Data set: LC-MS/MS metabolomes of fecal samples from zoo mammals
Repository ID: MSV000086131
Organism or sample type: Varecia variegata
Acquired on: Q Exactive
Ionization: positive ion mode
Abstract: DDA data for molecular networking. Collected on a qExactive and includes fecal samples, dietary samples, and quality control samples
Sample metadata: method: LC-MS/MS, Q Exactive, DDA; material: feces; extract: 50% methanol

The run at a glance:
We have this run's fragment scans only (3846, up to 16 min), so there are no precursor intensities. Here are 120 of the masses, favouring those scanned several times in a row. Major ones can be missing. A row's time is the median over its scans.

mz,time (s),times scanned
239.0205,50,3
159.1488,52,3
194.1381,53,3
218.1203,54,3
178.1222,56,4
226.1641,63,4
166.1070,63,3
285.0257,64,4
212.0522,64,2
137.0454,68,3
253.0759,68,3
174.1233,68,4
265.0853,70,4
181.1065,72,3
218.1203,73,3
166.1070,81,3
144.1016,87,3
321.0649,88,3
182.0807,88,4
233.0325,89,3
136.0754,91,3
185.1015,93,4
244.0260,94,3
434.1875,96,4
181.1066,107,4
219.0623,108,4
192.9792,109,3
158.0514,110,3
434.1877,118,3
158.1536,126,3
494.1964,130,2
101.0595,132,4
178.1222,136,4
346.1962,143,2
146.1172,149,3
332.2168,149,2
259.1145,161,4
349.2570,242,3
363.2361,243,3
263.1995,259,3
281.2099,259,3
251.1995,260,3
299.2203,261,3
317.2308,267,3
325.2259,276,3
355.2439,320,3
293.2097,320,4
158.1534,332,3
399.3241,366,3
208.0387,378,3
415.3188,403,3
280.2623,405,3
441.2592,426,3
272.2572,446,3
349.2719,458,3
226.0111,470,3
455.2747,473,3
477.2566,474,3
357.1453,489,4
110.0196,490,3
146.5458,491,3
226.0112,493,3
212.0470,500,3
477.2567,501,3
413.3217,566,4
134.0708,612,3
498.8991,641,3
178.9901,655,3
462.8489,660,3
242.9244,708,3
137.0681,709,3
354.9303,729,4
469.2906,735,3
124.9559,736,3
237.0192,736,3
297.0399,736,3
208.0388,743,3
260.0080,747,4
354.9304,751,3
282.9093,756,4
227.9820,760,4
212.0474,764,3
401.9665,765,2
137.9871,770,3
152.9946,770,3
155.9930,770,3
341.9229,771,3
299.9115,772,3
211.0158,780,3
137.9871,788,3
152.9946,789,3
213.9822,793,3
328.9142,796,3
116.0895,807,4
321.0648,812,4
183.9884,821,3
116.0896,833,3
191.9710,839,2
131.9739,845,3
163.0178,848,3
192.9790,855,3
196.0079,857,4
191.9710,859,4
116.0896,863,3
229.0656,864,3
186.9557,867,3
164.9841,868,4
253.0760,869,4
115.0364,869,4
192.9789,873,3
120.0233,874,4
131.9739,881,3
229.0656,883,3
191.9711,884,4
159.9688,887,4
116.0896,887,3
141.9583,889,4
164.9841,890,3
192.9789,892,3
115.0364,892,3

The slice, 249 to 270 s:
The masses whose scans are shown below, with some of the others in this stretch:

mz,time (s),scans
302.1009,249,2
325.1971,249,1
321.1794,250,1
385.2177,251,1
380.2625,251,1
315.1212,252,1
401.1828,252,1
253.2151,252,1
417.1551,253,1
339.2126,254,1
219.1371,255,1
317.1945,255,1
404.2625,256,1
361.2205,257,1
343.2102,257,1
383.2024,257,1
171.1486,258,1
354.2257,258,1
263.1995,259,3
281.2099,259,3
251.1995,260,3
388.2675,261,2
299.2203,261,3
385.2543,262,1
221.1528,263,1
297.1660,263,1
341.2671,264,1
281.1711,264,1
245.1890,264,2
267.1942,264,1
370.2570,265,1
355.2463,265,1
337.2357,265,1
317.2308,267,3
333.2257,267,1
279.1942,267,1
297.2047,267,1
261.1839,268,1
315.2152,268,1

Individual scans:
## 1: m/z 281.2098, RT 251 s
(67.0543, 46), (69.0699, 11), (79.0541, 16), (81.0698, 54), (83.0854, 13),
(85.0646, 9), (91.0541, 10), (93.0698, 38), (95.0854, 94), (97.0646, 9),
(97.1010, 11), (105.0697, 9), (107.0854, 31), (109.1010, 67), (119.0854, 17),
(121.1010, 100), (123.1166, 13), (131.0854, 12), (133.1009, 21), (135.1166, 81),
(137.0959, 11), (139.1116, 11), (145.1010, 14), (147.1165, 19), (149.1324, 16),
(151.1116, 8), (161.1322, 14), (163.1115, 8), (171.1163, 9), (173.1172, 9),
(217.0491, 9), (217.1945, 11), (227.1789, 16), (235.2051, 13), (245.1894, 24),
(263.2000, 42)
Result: The ion is C17H29O3+. (p = 1.00).
Annotated peaks:
  263.2000 C17H27O2+ (loss of H2O)
  245.1894 C17H25O+ (loss of 2 H2O)
  235.2051 C16H27O+ (loss of CH2O2)
  227.1789 C17H23+ (loss of 3 H2O)
  217.1945 C16H25+ (loss of CH2O2 + H2O)
  173.1172 C9H17O3+ (loss of C8H12)
  163.1115 C11H15O+ (loss of C6H14O2)
  161.1322 C12H17+ (loss of C5H12O3)
  151.1116 C10H15O+ (loss of C7H14O2)
  149.1324 C11H17+ (loss of C6H12O3)
  147.1165 C11H15+ (loss of C6H14O3)
  145.1010 C11H13+
  139.1116 C9H15O+ (loss of C8H14O2)
  137.0959 C9H13O+ (loss of C8H16O2)
  135.1166 C10H15+ (loss of C7H14O3)
  133.1009 C10H13+ (loss of C7H16O3)
  131.0854 C10H11+
  123.1166 C9H15+ (loss of C8H14O3)
  121.1010 C9H13+ (loss of C8H16O3)
  119.0854 C9H11+ (loss of C8H18O3)
  109.1010 C8H13+ (loss of C9H16O3)
  107.0854 C8H11+ (loss of C9H18O3)
  105.0697 C8H9+ (loss of C9H20O3)
  97.1010 C7H13+ (loss of C10H16O3)
  97.0646 C6H9O+ (loss of C11H20O2)
  95.0854 C7H11+ (loss of C10H18O3)
  93.0698 C7H9+ (loss of C10H20O3)
  91.0541 C7H7+ (loss of C10H22O3)
  85.0646 C5H9O+ (loss of C12H20O2)
  83.0854 C6H11+ (loss of C11H18O3)
  81.0698 C6H9+
  79.0541 C6H7+
  69.0699 C5H9+
  67.0543 C5H7+

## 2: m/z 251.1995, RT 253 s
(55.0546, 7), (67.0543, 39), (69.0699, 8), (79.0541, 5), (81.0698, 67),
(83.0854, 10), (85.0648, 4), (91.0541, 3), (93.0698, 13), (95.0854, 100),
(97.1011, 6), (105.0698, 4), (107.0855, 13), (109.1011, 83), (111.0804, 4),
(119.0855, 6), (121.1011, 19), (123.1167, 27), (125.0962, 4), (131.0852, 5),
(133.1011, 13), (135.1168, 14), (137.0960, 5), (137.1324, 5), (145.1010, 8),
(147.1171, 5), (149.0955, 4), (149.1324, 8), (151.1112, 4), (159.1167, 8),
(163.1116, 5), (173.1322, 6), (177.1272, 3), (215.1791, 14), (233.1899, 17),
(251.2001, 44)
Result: The ion is C16H27O2+. (p = 1.00).
Annotated peaks:
  251.2001 C16H27O2+ (precursor)
  233.1899 C16H25O+ (loss of H2O)
  215.1791 C16H23+ (loss of 2 H2O)
  173.1322 C13H17+
  163.1116 C11H15O+ (loss of C5H12O)
  151.1112 C10H15O+ (loss of C6H12O)
  149.1324 C11H17+ (loss of C5H10O2)
  147.1171 C11H15+ (loss of C5H12O2)
  137.1324 C10H17+ (loss of C6H10O2)
  137.0960 C9H13O+ (loss of C7H14O)
  135.1168 C10H15+ (loss of C6H12O2)
  133.1011 C10H13+ (loss of C6H14O2)
  131.0852 C10H11+
  125.0962 C8H13O+ (loss of C8H14O)
  123.1167 C9H15+ (loss of C7H12O2)
  121.1011 C9H13+ (loss of C7H14O2)
  119.0855 C9H11+ (loss of C7H16O2)
  109.1011 C8H13+ (loss of C8H14O2)
  107.0855 C8H11+ (loss of C8H16O2)
  97.1011 C7H13+ (loss of C9H14O2)
  95.0854 C7H11+ (loss of C9H16O2)
  93.0698 C7H9+ (loss of C9H18O2)
  83.0854 C6H11+ (loss of C10H16O2)
  81.0698 C6H9+ (loss of C10H18O2)
  79.0541 C6H7+ (loss of C10H20O2)
  69.0699 C5H9+ (loss of C11H18O2)
  67.0543 C5H7+ (loss of C11H20O2)
  55.0546 C4H7+ (loss of C12H20O2)

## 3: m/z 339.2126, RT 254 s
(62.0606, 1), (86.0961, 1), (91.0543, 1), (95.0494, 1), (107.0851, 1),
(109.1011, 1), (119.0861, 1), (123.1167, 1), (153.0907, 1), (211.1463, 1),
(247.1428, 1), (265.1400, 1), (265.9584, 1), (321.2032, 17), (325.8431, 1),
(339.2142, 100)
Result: Losses from the precursor: H2O to 321.2032. By mass alone: 109.1011 C8H13+, 107.0851 C8H11+, 95.0494 C6H7O+, 91.0543 C7H7+. Tentative formulas, best first: C17H32NaO5+, score 0.23. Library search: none.

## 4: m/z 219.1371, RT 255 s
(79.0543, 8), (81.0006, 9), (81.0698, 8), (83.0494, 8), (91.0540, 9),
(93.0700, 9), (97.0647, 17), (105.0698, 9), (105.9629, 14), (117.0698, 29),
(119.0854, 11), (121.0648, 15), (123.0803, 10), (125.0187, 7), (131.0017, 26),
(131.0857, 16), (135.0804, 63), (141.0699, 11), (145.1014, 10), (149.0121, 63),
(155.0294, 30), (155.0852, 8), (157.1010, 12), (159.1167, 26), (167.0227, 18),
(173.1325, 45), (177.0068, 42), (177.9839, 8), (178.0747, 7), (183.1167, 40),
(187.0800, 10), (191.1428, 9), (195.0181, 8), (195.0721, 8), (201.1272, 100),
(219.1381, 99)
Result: The ion is C14H19O2+. (p = 0.99).
Annotated peaks:
  219.1381 C14H19O2+ (precursor)
  201.1272 C14H17O+ (loss of H2O)
  191.1428 C13H19O+ (loss of CO)
  183.1167 C14H15+ (loss of 2 H2O)
  173.1325 C13H17+ (loss of CH2O2)
  159.1167 C12H15+ (loss of C2H4O2)
  157.1010 C12H13+ (loss of C2H6O2)
  155.0852 C12H11+
  145.1014 C11H13+ (loss of C3H6O2)
  141.0699 C11H9+
  135.0804 C9H11O+ (loss of C5H8O)
  131.0857 C10H11+ (loss of C4H8O2)
  123.0803 C8H11O+ (loss of C6H8O)
  121.0648 C8H9O+ (loss of C6H10O)
  119.0854 C9H11+ (loss of C5H8O2)
  117.0698 C9H9+ (loss of C5H10O2)
  105.0698 C8H9+ (loss of C6H10O2)
  97.0647 C6H9O+ (loss of C8H10O)
  93.0700 C7H9+ (loss of C7H10O2)
  91.0540 C7H7+ (loss of C7H12O2)
  83.0494 C5H7O+ (loss of C9H12O)
  81.0698 C6H9+ (loss of C8H10O2)
  79.0543 C6H7+ (loss of C8H12O2)

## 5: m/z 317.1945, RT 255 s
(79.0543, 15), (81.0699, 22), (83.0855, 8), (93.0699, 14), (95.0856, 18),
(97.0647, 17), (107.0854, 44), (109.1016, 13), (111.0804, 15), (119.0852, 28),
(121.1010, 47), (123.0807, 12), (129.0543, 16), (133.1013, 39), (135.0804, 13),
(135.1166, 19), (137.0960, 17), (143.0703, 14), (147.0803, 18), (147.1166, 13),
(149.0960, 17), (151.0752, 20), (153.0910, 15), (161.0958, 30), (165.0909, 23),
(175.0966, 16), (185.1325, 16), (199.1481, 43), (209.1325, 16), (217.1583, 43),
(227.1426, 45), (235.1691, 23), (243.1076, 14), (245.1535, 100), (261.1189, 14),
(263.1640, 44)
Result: Ion C16H29O6+, likely [M+H]+ of C16H28O6; structure open. (p = 0.99).
Annotated peaks:
  263.1640 C16H23O3+ (loss of 3 H2O)
  245.1535 C16H21O2+
  235.1691 C15H23O2+
  227.1426 C16H19O+
  217.1583 C15H21O+
  199.1481 C15H19+
  185.1325 C14H17+
  175.0966 C8H15O4+ (loss of C8H14O2)
  165.0909 C10H13O2+
  161.0958 C11H13O+
  153.0910 C9H13O2+ (loss of C7H16O4)
  151.0752 C9H11O2+
  149.0960 C10H13O+
  147.1166 C11H15+
  147.0803 C10H11O+
  143.0703 C7H11O3+ (loss of C9H18O3)
  137.0960 C9H13O+ (loss of C7H16O5)
  135.1166 C10H15+ (loss of C6H14O6)
  135.0804 C9H11O+
  133.1013 C10H13+
  129.0543 C6H9O3+ (loss of C10H20O3)
  123.0807 C8H11O+ (loss of C8H18O5)
  121.1010 C9H13+ (loss of C7H16O6)
  119.0852 C9H11+
  111.0804 C7H11O+
  109.1016 C8H13+
  107.0854 C8H11+
  97.0647 C6H9O+
  95.0856 C7H11+
  93.0699 C7H9+
  83.0855 C6H11+
  81.0699 C6H9+
  79.0543 C6H7+

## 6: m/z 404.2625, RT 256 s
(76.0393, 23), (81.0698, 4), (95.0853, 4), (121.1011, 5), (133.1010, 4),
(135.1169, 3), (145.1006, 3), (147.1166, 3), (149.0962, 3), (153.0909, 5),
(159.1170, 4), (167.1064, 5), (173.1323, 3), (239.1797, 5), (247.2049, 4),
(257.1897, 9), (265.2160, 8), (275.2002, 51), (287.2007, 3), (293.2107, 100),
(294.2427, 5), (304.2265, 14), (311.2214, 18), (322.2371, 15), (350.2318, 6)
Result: Ion C20H38NO7+, likely [M+H]+ of C20H37NO7; structure open. (p = 0.84).
Ranked candidates for C20H37NO7 [M+H]+:
  0.19 O=C(O)CCCCCCCC(O)C(O)CCCCCCCC(=O)NCC(=O)O (in silico)
  0.81 none of these
Annotated peaks:
  350.2318 C20H32NO4+ (loss of 3 H2O)
  322.2371 C19H32NO3+
  311.2214 C18H31O4+ (loss of C2H7NO3)
  304.2265 C19H30NO2+
  294.2427 C18H32NO2+ (loss of C2H6O5)
  293.2107 C18H29O3+
  275.2002 C18H27O2+
  265.2160 C17H29O2+ (loss of C3H9NO5)
  257.1897 C18H25O+
  239.1797 C18H23+
  167.1064 C10H15O2+
  159.1170 C12H15+
  153.0909 C9H13O2+
  133.1010 C10H13+
  121.1011 C9H13+
  95.0853 C7H11+
  76.0393 C2H6NO2+

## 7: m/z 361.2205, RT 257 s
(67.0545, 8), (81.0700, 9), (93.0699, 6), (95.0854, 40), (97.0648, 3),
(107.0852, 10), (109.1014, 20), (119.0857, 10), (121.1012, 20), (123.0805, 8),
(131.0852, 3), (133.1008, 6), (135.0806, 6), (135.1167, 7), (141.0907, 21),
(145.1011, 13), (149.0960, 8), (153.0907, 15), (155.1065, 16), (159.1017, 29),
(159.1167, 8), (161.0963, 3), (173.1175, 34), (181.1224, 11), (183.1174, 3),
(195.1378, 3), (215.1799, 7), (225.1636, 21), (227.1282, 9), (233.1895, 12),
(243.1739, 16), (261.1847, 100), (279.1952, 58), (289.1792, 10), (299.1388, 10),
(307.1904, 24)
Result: Ion C18H33O7+, likely [M+H]+ of C18H32O7; structure open. (p = 0.99).
Annotated peaks:
  307.1904 C18H27O4+ (loss of 3 H2O)
  289.1792 C18H25O3+
  279.1952 C17H27O3+
  261.1847 C17H25O2+
  243.1739 C17H23O+
  233.1895 C16H25O+
  227.1282 C12H19O4+ (loss of C6H14O3)
  225.1636 C17H21+
  215.1799 C16H23+
  181.1224 C11H17O2+ (loss of C7H16O5)
  173.1175 C9H17O3+ (loss of C9H16O4)
  159.1167 C12H15+
  159.1017 C8H15O3+
  155.1065 C9H15O2+
  153.0907 C9H13O2+
  149.0960 C10H13O+
  145.1011 C11H13+
  141.0907 C8H13O2+
  135.1167 C10H15+
  135.0806 C9H11O+
  133.1008 C10H13+
  123.0805 C8H11O+
  121.1012 C9H13+
  119.0857 C9H11+
  109.1014 C8H13+
  107.0852 C8H11+
  95.0854 C7H11+
  93.0699 C7H9+
  81.0700 C6H9+
  67.0545 C5H7+

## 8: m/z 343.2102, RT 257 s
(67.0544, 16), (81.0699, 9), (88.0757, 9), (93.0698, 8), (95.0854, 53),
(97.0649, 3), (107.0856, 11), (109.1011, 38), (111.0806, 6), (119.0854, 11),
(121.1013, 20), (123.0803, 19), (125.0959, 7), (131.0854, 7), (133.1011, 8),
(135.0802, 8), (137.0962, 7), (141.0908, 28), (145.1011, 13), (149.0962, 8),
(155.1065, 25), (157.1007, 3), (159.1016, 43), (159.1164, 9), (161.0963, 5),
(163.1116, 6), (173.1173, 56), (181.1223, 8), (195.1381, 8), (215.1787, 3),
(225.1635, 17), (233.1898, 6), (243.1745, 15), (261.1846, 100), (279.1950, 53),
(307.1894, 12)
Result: Elutes with scan 7, and the two masses fit one molecule, C18H32O7, as [M+H]+ there and [M+H-H2O]+ here. So this ion is probably C18H31O6+.
Annotated peaks:
  307.1894 C18H27O4+ (loss of 2 H2O)
  279.1950 C17H27O3+ (loss of CH2O2 + H2O)
  261.1846 C17H25O2+
  243.1745 C17H23O+
  233.1898 C16H25O+ (loss of C2H6O5)
  225.1635 C17H21+
  195.1381 C12H19O2+ (loss of C6H12O4)
  181.1223 C11H17O2+ (loss of C7H14O4)
  173.1173 C9H17O3+ (loss of C9H14O3)
  163.1116 C11H15O+ (loss of C7H16O5)
  161.0963 C11H13O+
  159.1164 C12H15+
  159.1016 C8H15O3+ (loss of C10H16O3)
  155.1065 C9H15O2+ (loss of C9H16O4)
  149.0962 C10H13O+ (loss of C8H18O5)
  145.1011 C11H13+
  141.0908 C8H13O2+
  137.0962 C9H13O+
  135.0802 C9H11O+
  133.1011 C10H13+
  131.0854 C10H11+
  125.0959 C8H13O+
  123.0803 C8H11O+
  121.1013 C9H13+
  119.0854 C9H11+
  111.0806 C7H11O+
  109.1011 C8H13+
  107.0856 C8H11+
  95.0854 C7H11+
  93.0698 C7H9+
  81.0699 C6H9+
  67.0544 C5H7+

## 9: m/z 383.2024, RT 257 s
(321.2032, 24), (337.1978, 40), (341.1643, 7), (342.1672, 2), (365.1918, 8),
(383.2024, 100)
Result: Comes out with scan 7, and the two masses fit one molecule, C18H32O7, as [M+H]+ there and [M+Na]+ here. The ion is then C18H32NaO7+.
Ranked candidates for C18H32O7 [M+Na]+:
  0.26 CJ-13, CCCCCCCCCCCCC(C(=O)O)C(O)(CC(=O)O)C(=O)O
  0.06 CCCCCCCCCCC(C(=O)O)C(O)(CCC(=O)OC)C(=O)O
  0.68 none of these
Annotated peaks:
  383.2024 C18H32NaO7+ (precursor)
  337.1978 C17H30NaO5+ (loss of CH2O2)
  321.2032 C17H30NaO4+ (loss of CH2O3)

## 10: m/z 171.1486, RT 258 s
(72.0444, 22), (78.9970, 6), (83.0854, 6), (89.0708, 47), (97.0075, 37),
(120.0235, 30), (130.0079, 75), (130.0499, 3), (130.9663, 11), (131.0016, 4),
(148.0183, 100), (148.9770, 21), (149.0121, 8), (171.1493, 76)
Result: Ion C9H19N2O+, likely [M+H]+ of C9H18N2O; structure open. Much of the strong signal is not assigned to this ion.

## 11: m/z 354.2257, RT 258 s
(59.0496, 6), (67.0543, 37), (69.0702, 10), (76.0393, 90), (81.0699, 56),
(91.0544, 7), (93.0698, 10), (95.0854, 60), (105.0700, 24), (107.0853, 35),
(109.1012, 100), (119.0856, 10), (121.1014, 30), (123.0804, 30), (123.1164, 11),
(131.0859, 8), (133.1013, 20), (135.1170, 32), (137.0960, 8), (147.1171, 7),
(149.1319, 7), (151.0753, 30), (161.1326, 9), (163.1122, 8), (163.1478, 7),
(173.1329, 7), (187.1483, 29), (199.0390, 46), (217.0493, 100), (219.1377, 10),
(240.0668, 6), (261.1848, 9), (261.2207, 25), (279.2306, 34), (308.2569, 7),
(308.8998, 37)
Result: Tentative composition C19H32NO5+. (p = 0.66).
Annotated peaks:
  261.2207 C18H29O+ (loss of CH3NO4)
  261.1848 C17H25O2+ (loss of C2H7NO3)
  219.1377 C14H19O2+ (loss of C5H13NO3)
  187.1483 C14H19+ (loss of C5H13NO5)
  173.1329 C13H17+ (loss of C6H15NO5)
  163.1478 C12H19+ (loss of C7H13NO5)
  163.1122 C11H15O+ (loss of C8H17NO4)
  161.1326 C12H17+ (loss of C7H15NO5)
  151.0753 C9H11O2+
  149.1319 C11H17+
  147.1171 C11H15+
  137.0960 C9H13O+
  135.1170 C10H15+
  133.1013 C10H13+
  131.0859 C10H11+
  123.1164 C9H15+
  123.0804 C8H11O+
  121.1014 C9H13+
  119.0856 C9H11+
  109.1012 C8H13+
  107.0853 C8H11+
  105.0700 C8H9+
  95.0854 C7H11+
  93.0698 C7H9+
  91.0544 C7H7+
  81.0699 C6H9+
  76.0393 C2H6NO2+
  69.0702 C5H9+
  67.0543 C5H7+
  59.0496 C3H7O+

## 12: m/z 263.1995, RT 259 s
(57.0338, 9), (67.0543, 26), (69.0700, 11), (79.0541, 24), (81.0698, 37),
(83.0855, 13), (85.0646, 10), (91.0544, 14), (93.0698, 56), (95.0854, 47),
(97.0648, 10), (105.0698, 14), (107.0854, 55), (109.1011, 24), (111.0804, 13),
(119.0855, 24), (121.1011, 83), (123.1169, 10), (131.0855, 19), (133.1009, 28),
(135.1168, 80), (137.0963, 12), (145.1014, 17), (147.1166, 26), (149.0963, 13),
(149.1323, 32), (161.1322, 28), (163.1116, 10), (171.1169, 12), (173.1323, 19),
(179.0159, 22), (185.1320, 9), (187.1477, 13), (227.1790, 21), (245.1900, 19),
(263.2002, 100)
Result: The ion is C17H27O2+. (p = 1.00).
Annotated peaks:
  263.2002 C17H27O2+ (precursor)
  245.1900 C17H25O+ (loss of H2O)
  227.1790 C17H23+ (loss of 2 H2O)
  187.1477 C14H19+ (loss of C3H8O2)
  185.1320 C14H17+
  173.1323 C13H17+ (loss of C4H10O2)
  163.1116 C11H15O+ (loss of C6H12O)
  161.1322 C12H17+ (loss of C5H10O2)
  149.1323 C11H17+ (loss of C6H10O2)
  149.0963 C10H13O+ (loss of C7H14O)
  147.1166 C11H15+ (loss of C6H12O2)
  145.1014 C11H13+ (loss of C6H14O2)
  137.0963 C9H13O+ (loss of C8H14O)
  135.1168 C10H15+ (loss of C7H12O2)
  133.1009 C10H13+ (loss of C7H14O2)
  131.0855 C10H11+ (loss of C7H16O2)
  123.1169 C9H15+ (loss of C8H12O2)
  121.1011 C9H13+ (loss of C8H14O2)
  119.0855 C9H11+ (loss of C8H16O2)
  111.0804 C7H11O+ (loss of C10H16O)
  109.1011 C8H13+ (loss of C9H14O2)
  107.0854 C8H11+ (loss of C9H16O2)
  105.0698 C8H9+ (loss of C9H18O2)
  97.0648 C6H9O+ (loss of C11H18O)
  95.0854 C7H11+ (loss of C10H16O2)
  93.0698 C7H9+ (loss of C10H18O2)
  91.0544 C7H7+ (loss of C10H20O2)
  85.0646 C5H9O+ (loss of C12H18O)
  83.0855 C6H11+ (loss of C11H16O2)
  81.0698 C6H9+ (loss of C11H18O2)
  79.0541 C6H7+ (loss of C11H20O2)
  69.0700 C5H9+ (loss of C12H18O2)
  67.0543 C5H7+ (loss of C12H20O2)
  57.0338 C3H5O+

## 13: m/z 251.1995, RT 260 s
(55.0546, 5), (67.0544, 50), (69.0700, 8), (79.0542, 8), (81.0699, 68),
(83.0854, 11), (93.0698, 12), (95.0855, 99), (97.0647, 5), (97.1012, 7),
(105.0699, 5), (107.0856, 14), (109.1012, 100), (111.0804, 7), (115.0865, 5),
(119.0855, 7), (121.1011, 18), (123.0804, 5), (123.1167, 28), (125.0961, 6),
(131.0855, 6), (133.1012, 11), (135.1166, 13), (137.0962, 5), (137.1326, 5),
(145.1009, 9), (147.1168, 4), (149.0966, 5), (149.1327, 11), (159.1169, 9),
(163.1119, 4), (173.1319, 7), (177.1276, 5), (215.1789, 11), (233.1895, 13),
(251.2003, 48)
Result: The ion is C16H27O2+. (p = 1.00).
Annotated peaks:
  251.2003 C16H27O2+ (precursor)
  233.1895 C16H25O+ (loss of H2O)
  215.1789 C16H23+ (loss of 2 H2O)
  177.1276 C12H17O+ (loss of C4H10O)
  173.1319 C13H17+
  163.1119 C11H15O+ (loss of C5H12O)
  149.1327 C11H17+ (loss of C5H10O2)
  149.0966 C10H13O+ (loss of C6H14O)
  147.1168 C11H15+ (loss of C5H12O2)
  137.1326 C10H17+ (loss of C6H10O2)
  137.0962 C9H13O+ (loss of C7H14O)
  135.1166 C10H15+ (loss of C6H12O2)
  133.1012 C10H13+ (loss of C6H14O2)
  131.0855 C10H11+
  125.0961 C8H13O+ (loss of C8H14O)
  123.1167 C9H15+ (loss of C7H12O2)
  123.0804 C8H11O+ (loss of C8H16O)
  121.1011 C9H13+ (loss of C7H14O2)
  119.0855 C9H11+ (loss of C7H16O2)
  111.0804 C7H11O+ (loss of C9H16O)
  109.1012 C8H13+ (loss of C8H14O2)
  107.0856 C8H11+ (loss of C8H16O2)
  105.0699 C8H9+ (loss of C8H18O2)
  97.1012 C7H13+ (loss of C9H14O2)
  97.0647 C6H9O+ (loss of C10H18O)
  95.0855 C7H11+ (loss of C9H16O2)
  93.0698 C7H9+ (loss of C9H18O2)
  83.0854 C6H11+ (loss of C10H16O2)
  81.0699 C6H9+ (loss of C10H18O2)
  79.0542 C6H7+ (loss of C10H20O2)
  69.0700 C5H9+ (loss of C11H18O2)
  67.0544 C5H7+ (loss of C11H20O2)
  55.0546 C4H7+ (loss of C12H20O2)

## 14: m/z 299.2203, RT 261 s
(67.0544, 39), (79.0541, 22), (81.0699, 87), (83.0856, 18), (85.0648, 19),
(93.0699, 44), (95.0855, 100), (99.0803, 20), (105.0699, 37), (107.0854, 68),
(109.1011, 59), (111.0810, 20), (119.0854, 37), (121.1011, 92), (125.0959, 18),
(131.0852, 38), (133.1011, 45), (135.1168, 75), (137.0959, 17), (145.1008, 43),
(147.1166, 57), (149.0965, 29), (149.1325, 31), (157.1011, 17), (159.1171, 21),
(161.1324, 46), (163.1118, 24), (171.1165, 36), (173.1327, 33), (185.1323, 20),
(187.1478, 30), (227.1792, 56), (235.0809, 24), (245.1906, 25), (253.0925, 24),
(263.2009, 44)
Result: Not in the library, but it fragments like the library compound (CC1CCC2(CO)C(C(=O)O)=CCCC2C1(C)CCC(CO)CCO) offset by -56.0262 = -C3H4O. So [M+H]+ of C17H30O4. The scaffold is a hypothesis.
Annotated peaks:
  263.2009 C17H27O2+ (loss of 2 H2O)
  245.1906 C17H25O+ (loss of 3 H2O)
  227.1792 C17H23+
  187.1478 C14H19+
  185.1323 C14H17+
  161.1324 C12H17+
  159.1171 C12H15+
  157.1011 C12H13+
  149.1325 C11H17+ (loss of C6H14O4)
  147.1166 C11H15+
  145.1008 C11H13+
  135.1168 C10H15+ (loss of C7H16O4)
  133.1011 C10H13+
  131.0852 C10H11+
  121.1011 C9H13+ (loss of C8H18O4)
  119.0854 C9H11+
  111.0810 C7H11O+ (loss of C10H20O3)
  109.1011 C8H13+ (loss of C9H18O4)
  107.0854 C8H11+ (loss of C9H20O4)
  105.0699 C8H9+
  95.0855 C7H11+
  93.0699 C7H9+
  85.0648 C5H9O+
  83.0856 C6H11+
  81.0699 C6H9+
  79.0541 C6H7+
  67.0544 C5H7+

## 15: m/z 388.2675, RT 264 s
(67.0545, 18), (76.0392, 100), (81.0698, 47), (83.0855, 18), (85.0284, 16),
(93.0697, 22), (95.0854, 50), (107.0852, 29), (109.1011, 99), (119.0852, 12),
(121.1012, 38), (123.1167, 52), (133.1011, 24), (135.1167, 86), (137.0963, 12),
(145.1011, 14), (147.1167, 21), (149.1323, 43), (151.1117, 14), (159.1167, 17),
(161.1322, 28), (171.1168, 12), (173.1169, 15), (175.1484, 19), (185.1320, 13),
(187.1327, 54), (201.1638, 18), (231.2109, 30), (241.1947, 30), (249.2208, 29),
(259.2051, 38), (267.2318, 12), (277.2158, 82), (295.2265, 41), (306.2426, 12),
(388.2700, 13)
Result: Ion C20H38NO6+, likely [M+H]+ of C20H37NO6; structure open. (p = 0.90).
Annotated peaks:
  388.2700 C20H38NO6+ (precursor)
  306.2426 C19H32NO2+
  295.2265 C18H31O3+ (loss of C2H7NO3)
  277.2158 C18H29O2+
  267.2318 C17H31O2+ (loss of C3H7NO4)
  259.2051 C18H27O+
  249.2208 C17H29O+ (loss of C3H9NO5)
  241.1947 C18H25+
  231.2109 C17H27+
  201.1638 C15H21+
  187.1327 C10H19O3+
  185.1320 C14H17+
  175.1484 C13H19+
  173.1169 C9H17O3+
  171.1168 C13H15+
  161.1322 C12H17+
  159.1167 C12H15+
  151.1117 C10H15O+
  149.1323 C11H17+
  147.1167 C11H15+
  145.1011 C11H13+
  137.0963 C9H13O+
  135.1167 C10H15+
  133.1011 C10H13+
  123.1167 C9H15+
  121.1012 C9H13+
  119.0852 C9H11+
  109.1011 C8H13+
  107.0852 C8H11+
  95.0854 C7H11+
  93.0697 C7H9+
  85.0284 C4H5O2+
  83.0855 C6H11+
  81.0698 C6H9+
  76.0392 C2H6NO2+
  67.0545 C5H7+

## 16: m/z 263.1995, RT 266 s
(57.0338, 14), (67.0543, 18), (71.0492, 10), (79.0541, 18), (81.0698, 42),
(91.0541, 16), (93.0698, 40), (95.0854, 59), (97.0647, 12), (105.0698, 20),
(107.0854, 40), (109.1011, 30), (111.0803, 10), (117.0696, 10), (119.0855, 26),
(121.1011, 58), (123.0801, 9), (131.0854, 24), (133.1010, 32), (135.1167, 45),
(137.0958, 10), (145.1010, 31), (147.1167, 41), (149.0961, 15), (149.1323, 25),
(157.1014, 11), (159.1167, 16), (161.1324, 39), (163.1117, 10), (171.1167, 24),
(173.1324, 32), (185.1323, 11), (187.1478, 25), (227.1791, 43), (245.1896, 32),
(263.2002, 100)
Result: Appears at about the same time as scan 14, and the two masses fit one molecule, C17H30O4, as [M+H]+ there and [M+H-2H2O]+ here. That would make the ion C17H27O2+.
Annotated peaks:
  263.2002 C17H27O2+ (precursor)
  245.1896 C17H25O+ (loss of H2O)
  227.1791 C17H23+ (loss of 2 H2O)
  187.1478 C14H19+ (loss of C3H8O2)
  185.1323 C14H17+
  173.1324 C13H17+ (loss of C4H10O2)
  163.1117 C11H15O+ (loss of C6H12O)
  161.1324 C12H17+ (loss of C5H10O2)
  159.1167 C12H15+ (loss of C5H12O2)
  149.1323 C11H17+ (loss of C6H10O2)
  149.0961 C10H13O+ (loss of C7H14O)
  147.1167 C11H15+ (loss of C6H12O2)
  145.1010 C11H13+ (loss of C6H14O2)
  137.0958 C9H13O+ (loss of C8H14O)
  135.1167 C10H15+ (loss of C7H12O2)
  133.1010 C10H13+ (loss of C7H14O2)
  131.0854 C10H11+ (loss of C7H16O2)
  123.0801 C8H11O+ (loss of C9H16O)
  121.1011 C9H13+ (loss of C8H14O2)
  119.0855 C9H11+ (loss of C8H16O2)
  117.0696 C9H9+ (loss of C8H18O2)
  111.0803 C7H11O+ (loss of C10H16O)
  109.1011 C8H13+ (loss of C9H14O2)
  107.0854 C8H11+ (loss of C9H16O2)
  105.0698 C8H9+ (loss of C9H18O2)
  97.0647 C6H9O+ (loss of C11H18O)
  95.0854 C7H11+ (loss of C10H16O2)
  93.0698 C7H9+ (loss of C10H18O2)
  91.0541 C7H7+ (loss of C10H20O2)
  81.0698 C6H9+ (loss of C11H18O2)
  79.0541 C6H7+ (loss of C11H20O2)
  71.0492 C4H7O+ (loss of C13H20O)
  67.0543 C5H7+ (loss of C12H20O2)
  57.0338 C3H5O+

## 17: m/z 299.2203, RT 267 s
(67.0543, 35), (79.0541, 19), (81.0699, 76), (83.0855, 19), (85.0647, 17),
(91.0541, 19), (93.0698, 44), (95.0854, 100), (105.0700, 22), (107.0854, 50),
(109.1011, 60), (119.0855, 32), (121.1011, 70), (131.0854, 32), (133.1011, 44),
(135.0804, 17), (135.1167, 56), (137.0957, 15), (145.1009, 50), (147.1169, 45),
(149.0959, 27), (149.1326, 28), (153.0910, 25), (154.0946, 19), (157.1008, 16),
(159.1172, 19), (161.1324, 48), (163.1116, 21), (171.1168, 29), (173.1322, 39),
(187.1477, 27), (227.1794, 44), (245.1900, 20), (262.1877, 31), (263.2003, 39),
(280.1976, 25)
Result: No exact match. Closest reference: 8-hydroxy-8-(3-octyloxiran-2-yl)octanoic acid, CCCCCCCCC1OC1C(O)CCCCCCC(=O)O ([M+H]+ 315.2530), shifted by -16.0313 (-CH4). That gives C17H30O4 ([M+H]+). The scaffold is a hypothesis.
Annotated peaks:
  263.2003 C17H27O2+ (loss of 2 H2O)
  245.1900 C17H25O+ (loss of 3 H2O)
  227.1794 C17H23+
  187.1477 C14H19+
  163.1116 C11H15O+
  161.1324 C12H17+
  159.1172 C12H15+
  157.1008 C12H13+
  149.1326 C11H17+ (loss of C6H14O4)
  149.0959 C10H13O+
  147.1169 C11H15+
  145.1009 C11H13+
  137.0957 C9H13O+ (loss of C8H18O3)
  135.1167 C10H15+ (loss of C7H16O4)
  133.1011 C10H13+
  131.0854 C10H11+
  121.1011 C9H13+ (loss of C8H18O4)
  119.0855 C9H11+
  109.1011 C8H13+ (loss of C9H18O4)
  107.0854 C8H11+ (loss of C9H20O4)
  105.0700 C8H9+
  95.0854 C7H11+
  93.0698 C7H9+
  91.0541 C7H7+
  85.0647 C5H9O+
  83.0855 C6H11+
  81.0699 C6H9+
  79.0541 C6H7+
  67.0543 C5H7+

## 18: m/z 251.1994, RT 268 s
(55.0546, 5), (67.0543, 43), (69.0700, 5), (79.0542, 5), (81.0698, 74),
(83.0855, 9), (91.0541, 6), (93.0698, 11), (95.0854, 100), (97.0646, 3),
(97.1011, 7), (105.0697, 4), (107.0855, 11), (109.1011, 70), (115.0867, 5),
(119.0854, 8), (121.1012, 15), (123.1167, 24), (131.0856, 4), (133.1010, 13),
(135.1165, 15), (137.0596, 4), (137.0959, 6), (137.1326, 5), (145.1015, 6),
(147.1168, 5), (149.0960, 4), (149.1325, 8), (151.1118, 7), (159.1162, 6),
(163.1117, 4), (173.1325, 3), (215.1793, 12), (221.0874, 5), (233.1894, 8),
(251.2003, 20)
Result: The ion is C16H27O2+. (p = 1.00).
Annotated peaks:
  251.2003 C16H27O2+ (precursor)
  233.1894 C16H25O+ (loss of H2O)
  215.1793 C16H23+ (loss of 2 H2O)
  163.1117 C11H15O+ (loss of C5H12O)
  151.1118 C10H15O+ (loss of C6H12O)
  149.1325 C11H17+ (loss of C5H10O2)
  149.0960 C10H13O+ (loss of C6H14O)
  147.1168 C11H15+ (loss of C5H12O2)
  137.1326 C10H17+ (loss of C6H10O2)
  137.0959 C9H13O+ (loss of C7H14O)
  137.0596 C8H9O2+ (loss of C8H18)
  135.1165 C10H15+ (loss of C6H12O2)
  133.1010 C10H13+ (loss of C6H14O2)
  123.1167 C9H15+ (loss of C7H12O2)
  121.1012 C9H13+ (loss of C7H14O2)
  119.0854 C9H11+ (loss of C7H16O2)
  109.1011 C8H13+ (loss of C8H14O2)
  107.0855 C8H11+ (loss of C8H16O2)
  105.0697 C8H9+ (loss of C8H18O2)
  97.1011 C7H13+ (loss of C9H14O2)
  95.0854 C7H11+ (loss of C9H16O2)
  93.0698 C7H9+ (loss of C9H18O2)
  91.0541 C7H7+ (loss of C9H20O2)
  83.0855 C6H11+ (loss of C10H16O2)
  81.0698 C6H9+ (loss of C10H18O2)
  79.0542 C6H7+ (loss of C10H20O2)
  69.0700 C5H9+ (loss of C11H18O2)
  67.0543 C5H7+ (loss of C11H20O2)
  55.0546 C4H7+ (loss of C12H20O2)

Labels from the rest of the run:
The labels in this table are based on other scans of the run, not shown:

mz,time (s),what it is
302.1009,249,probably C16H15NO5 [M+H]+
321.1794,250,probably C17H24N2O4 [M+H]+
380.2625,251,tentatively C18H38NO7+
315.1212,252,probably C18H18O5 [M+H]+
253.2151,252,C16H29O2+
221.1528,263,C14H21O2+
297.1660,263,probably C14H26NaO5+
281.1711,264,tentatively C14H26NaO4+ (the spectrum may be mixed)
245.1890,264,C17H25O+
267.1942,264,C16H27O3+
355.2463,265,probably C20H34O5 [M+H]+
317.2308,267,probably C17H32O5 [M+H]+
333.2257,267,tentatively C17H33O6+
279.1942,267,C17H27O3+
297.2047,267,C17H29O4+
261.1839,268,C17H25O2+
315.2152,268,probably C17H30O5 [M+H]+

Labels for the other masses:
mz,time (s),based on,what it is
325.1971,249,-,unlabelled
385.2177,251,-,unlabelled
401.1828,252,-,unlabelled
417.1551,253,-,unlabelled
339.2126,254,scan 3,unlabelled
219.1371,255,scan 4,C14H19O2+
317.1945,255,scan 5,probably C16H28O6 [M+H]+
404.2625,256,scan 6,probably C20H37NO7 [M+H]+
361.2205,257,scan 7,probably C18H32O7 [M+H]+
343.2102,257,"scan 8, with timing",probably [M+H-H2O]+ of the molecule that gives 361.2205 (C18H32O7)
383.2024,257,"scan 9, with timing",probably [M+Na]+ of the molecule that gives 361.2205 (C18H32O7)
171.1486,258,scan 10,probably C9H18N2O [M+H]+ (the spectrum may be mixed)
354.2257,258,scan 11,tentatively C19H32NO5+
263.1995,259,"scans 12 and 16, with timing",probably [M+H-2H2O]+ of the molecule that gives 299.2203 (C17H30O4)
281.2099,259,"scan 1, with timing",probably [M+H-H2O]+ of the molecule that gives 299.2203 (C17H30O4)
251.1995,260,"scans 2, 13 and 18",C16H27O2+
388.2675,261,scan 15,probably C20H37NO6 [M+H]+
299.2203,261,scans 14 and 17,probably C17H30O4 [M+H]+
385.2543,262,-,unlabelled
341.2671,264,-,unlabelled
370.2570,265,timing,probably [M+H-H2O]+ of the molecule that gives 388.2675 (C20H37NO6)
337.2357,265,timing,probably [M+H-H2O]+ of the molecule that gives 355.2463 (C20H34O5)

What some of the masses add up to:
- At 257 s, 3 masses probably come from one molecule, C18H32O7: 361.2205 [M+H]+, 383.2024 [M+Na]+ and 343.2102 [M+H-H2O]+.
- At 261 s, 2 masses probably come from one molecule, C20H37NO6: 388.2675 [M+H]+ and 370.2570 [M+H-H2O]+.
- At 261 s, 3 masses probably come from one molecule, C17H30O4: 299.2203 [M+H]+, 281.2099 [M+H-H2O]+ and 263.1995 [M+H-2H2O]+.
- At 265 s, 2 masses probably come from one molecule, C20H34O5: 355.2463 [M+H]+ and 337.2357 [M+H-H2O]+.